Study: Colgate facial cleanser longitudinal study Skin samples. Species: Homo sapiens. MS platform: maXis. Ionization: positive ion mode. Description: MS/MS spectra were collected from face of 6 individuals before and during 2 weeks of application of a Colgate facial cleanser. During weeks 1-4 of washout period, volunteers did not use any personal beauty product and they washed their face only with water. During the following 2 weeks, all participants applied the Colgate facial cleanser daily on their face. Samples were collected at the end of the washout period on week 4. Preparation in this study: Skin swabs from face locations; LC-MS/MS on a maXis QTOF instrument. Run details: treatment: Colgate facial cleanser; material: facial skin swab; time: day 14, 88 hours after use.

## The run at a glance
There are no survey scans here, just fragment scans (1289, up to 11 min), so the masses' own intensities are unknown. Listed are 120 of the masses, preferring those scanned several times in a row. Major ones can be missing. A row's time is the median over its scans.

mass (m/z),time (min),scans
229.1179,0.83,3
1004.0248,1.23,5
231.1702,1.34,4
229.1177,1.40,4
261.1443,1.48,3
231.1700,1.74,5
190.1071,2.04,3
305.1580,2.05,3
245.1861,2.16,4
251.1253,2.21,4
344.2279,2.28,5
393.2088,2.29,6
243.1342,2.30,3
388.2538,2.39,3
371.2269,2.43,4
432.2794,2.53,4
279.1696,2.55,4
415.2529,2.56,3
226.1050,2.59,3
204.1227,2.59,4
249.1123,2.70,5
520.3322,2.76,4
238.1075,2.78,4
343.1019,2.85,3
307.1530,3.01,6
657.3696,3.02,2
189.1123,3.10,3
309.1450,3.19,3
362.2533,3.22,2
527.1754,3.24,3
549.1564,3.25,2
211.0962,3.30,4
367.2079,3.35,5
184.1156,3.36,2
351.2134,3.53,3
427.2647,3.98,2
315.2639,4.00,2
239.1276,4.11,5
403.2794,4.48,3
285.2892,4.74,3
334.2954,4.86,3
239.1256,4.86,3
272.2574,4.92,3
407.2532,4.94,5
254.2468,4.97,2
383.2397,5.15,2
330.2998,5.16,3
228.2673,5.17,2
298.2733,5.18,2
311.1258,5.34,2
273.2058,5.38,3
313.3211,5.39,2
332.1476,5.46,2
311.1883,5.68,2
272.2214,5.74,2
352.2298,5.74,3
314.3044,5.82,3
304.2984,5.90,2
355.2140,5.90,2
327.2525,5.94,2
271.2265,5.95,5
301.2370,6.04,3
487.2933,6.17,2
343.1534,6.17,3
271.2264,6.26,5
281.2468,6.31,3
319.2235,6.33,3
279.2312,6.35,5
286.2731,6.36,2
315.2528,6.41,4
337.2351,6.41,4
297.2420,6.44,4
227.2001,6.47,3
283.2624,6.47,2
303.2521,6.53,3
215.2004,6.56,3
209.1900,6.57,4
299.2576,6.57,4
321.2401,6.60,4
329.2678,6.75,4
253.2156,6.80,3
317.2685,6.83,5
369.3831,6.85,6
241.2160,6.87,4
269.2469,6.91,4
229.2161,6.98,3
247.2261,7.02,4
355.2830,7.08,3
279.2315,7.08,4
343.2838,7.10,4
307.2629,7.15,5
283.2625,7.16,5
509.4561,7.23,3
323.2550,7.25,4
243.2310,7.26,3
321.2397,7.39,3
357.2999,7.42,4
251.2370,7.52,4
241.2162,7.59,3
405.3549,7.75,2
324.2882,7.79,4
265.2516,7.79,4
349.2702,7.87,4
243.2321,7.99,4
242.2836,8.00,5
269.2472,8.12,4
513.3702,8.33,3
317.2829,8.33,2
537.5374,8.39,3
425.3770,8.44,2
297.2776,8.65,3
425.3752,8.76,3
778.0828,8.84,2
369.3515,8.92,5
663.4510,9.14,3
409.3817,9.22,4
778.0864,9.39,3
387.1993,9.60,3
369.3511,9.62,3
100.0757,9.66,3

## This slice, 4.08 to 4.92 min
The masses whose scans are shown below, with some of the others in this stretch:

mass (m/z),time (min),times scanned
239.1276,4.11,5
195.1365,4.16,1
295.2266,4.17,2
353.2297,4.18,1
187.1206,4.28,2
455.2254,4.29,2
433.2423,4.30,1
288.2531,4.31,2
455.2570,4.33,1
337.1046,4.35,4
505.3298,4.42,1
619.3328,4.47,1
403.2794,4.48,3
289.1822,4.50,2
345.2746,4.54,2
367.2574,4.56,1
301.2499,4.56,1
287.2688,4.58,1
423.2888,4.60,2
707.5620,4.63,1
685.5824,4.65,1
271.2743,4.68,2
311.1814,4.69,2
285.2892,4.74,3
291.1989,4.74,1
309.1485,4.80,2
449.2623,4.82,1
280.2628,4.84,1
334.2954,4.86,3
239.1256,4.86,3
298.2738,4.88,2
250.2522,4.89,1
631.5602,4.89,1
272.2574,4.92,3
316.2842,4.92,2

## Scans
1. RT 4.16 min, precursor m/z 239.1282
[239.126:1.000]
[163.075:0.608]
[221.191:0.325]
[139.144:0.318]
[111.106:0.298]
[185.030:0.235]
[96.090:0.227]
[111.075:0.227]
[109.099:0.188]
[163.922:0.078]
Ion formula C13H19O4+; adduct and structure open. A better scan would help confirm this. Much of the strong signal is not assigned to this ion.

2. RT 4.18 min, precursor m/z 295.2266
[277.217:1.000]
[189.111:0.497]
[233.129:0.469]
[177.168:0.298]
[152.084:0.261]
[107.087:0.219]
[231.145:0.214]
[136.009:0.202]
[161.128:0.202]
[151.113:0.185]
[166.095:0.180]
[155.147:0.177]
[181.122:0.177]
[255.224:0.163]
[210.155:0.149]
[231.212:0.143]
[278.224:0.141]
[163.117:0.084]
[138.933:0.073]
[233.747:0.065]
Ion formula C18H31O3+; adduct and structure open.

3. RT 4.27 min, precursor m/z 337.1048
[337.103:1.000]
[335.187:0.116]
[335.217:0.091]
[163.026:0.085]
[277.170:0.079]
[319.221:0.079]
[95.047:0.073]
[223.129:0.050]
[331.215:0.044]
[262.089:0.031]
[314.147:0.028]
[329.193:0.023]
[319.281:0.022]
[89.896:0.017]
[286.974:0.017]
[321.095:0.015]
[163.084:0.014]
Ion formula probably C18H18NaO5+. This ion alone may not settle the call.

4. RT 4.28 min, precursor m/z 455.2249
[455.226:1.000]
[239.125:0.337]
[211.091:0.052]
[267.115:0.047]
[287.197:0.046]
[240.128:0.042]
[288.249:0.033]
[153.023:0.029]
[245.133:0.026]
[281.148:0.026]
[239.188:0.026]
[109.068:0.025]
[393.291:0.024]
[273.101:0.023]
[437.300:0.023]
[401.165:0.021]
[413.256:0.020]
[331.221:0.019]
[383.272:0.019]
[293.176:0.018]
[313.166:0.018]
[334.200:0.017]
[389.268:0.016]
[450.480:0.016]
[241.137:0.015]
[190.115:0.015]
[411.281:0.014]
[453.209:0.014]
Ion formula probably C21H36NaO9+.
Annotated peaks:
- 239.125 = C11H20NaO4+
- 245.133 = C19H17+
- 287.197 = C17H28NaO2+
- 293.176 = C17H25O4+
- 313.166 = C16H25O6+
- 331.221 = C19H32NaO3+
- 455.226 = C21H36NaO9+ precursor

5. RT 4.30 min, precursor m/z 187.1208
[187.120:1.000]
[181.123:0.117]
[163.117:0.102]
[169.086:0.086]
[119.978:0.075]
Ion formula probably C10H16N2Na+. This ion alone may not settle the call.

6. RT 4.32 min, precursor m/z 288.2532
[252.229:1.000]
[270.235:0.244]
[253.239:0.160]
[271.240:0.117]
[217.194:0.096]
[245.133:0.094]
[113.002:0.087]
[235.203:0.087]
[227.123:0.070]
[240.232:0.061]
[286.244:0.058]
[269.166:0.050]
Ion formula C16H34NO3+; adduct and structure open. A better scan would help confirm this.

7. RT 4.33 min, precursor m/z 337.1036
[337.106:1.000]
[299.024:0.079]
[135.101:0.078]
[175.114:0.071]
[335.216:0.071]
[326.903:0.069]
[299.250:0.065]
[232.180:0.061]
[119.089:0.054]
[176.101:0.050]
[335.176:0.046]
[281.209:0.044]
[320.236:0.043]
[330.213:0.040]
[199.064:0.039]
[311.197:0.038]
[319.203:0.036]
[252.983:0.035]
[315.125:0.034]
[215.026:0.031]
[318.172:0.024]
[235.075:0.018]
Ion formula probably C18H18NaO5+. This ion alone may not settle the call.

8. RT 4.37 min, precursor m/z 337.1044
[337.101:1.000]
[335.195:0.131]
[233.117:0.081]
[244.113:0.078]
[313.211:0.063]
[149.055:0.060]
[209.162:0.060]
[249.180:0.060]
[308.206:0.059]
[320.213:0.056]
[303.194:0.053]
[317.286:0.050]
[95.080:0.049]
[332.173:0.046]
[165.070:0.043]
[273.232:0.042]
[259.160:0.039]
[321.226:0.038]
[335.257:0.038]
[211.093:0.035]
Ion formula probably C18H18NaO5+. This ion alone may not settle the call.

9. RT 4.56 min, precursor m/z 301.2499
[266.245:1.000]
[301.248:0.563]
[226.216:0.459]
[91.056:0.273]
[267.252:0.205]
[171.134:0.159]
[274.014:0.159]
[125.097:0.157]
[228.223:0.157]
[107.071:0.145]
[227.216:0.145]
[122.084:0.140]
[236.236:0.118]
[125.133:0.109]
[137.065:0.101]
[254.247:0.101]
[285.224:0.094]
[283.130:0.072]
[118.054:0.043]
Precursor loses C2H5NO2 to 226.216. Low-mass fragments fit 125.133 C9H17+, 125.097 C8H13O+, 107.071 C4H11O3+. Formula: undetermined. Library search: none.

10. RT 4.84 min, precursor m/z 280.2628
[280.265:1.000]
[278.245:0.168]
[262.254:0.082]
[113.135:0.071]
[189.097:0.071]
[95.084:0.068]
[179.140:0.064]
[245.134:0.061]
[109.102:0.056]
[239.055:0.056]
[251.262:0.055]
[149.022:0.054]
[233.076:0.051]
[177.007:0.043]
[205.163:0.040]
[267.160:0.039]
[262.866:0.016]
Ion formula probably C18H34NO+.

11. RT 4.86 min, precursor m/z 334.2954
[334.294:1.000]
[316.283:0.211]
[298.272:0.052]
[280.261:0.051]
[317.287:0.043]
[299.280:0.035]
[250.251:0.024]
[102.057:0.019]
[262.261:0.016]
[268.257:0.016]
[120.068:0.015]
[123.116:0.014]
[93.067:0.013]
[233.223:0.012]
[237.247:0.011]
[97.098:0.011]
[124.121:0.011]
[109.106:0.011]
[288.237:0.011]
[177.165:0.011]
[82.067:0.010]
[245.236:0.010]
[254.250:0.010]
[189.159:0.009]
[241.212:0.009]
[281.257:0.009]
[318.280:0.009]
Ion formula probably C18H40NO4+. (p = 0.70).
Annotated peaks:
- 123.116 = C9H15+
- 250.251 = C17H32N+
- 298.272 = C18H36NO2+ loss of 2 H2O
- 316.283 = C18H38NO3+ loss of H2O
- 334.294 = C18H40NO4+ precursor

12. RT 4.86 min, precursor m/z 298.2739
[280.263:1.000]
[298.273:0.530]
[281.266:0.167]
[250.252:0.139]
Likely formula C18H35NO2 ([M+H]+, ion C18H36NO2+). A better scan would help confirm this. (p = 0.77).
Annotated peaks:
- 250.252 = C17H32N+ loss of CH4O2
- 280.263 = C18H34NO+ loss of H2O
- 298.273 = C18H36NO2+ precursor

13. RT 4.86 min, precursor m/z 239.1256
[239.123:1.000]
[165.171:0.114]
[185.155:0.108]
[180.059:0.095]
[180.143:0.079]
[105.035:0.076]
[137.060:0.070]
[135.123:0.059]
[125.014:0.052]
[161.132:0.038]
Ion formula probably C11H20NaO4+. A better scan would help confirm this.

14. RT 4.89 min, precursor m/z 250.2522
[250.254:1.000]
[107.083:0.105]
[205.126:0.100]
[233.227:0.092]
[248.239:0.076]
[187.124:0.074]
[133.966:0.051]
Ion formula probably C17H32N+.

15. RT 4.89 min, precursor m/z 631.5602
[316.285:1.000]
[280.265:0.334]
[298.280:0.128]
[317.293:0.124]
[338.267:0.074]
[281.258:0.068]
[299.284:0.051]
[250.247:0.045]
Possibly a dimer of the ion at 316.285. Tentative formulas, best first: C36H75N2O6+, score 0.17. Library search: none.

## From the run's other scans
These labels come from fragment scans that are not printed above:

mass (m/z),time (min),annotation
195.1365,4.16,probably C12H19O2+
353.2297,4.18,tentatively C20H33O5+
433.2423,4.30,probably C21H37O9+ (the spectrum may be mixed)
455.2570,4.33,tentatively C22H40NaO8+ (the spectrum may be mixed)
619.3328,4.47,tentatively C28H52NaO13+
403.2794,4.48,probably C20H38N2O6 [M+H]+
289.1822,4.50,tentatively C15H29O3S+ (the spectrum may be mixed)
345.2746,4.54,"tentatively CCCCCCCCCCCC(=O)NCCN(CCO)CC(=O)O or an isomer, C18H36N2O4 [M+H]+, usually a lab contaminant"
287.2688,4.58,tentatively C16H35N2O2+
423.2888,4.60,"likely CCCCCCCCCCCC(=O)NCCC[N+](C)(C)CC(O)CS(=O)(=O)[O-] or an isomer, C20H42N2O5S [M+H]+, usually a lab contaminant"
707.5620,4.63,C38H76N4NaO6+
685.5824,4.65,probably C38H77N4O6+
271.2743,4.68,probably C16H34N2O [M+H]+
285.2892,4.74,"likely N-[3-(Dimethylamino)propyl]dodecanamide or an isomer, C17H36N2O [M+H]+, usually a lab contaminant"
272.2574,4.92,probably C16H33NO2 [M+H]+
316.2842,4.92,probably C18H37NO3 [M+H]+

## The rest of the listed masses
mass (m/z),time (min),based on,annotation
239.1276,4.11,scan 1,probably C13H19O4+ (the spectrum may be mixed)
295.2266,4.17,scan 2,probably C18H31O3+
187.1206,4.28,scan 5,tentatively C10H16N2Na+
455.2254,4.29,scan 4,tentatively C21H36NaO9+
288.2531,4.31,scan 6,probably C16H34NO3+
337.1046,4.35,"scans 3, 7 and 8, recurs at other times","tentatively C18H18NaO5+ (perhaps background, or a peak's tail)"
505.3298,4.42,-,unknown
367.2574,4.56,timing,"probably [M+Na]+ of the molecule that gives 345.2746 (tentatively CCCCCCCCCCCC(=O)NCCN(CCO)CC(=O)O or an isomer), usually a lab contaminant"
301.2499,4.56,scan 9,unknown
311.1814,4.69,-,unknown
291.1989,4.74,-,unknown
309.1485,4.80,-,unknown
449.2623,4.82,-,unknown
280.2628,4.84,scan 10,tentatively C18H34NO+
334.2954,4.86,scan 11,tentatively C18H40NO4+
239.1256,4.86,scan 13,tentatively C11H20NaO4+
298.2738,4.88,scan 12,probably C18H35NO2 [M+H]+
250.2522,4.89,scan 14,tentatively C17H32N+
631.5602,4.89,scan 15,unknown

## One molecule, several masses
- At 4.54 min, 2 masses probably come from one molecule, tentatively CCCCCCCCCCCC(=O)NCCN(CCO)CC(=O)O or an isomer (C18H36N2O4), usually a lab contaminant: 345.2746 [M+H]+ and 367.2574 [M+Na]+.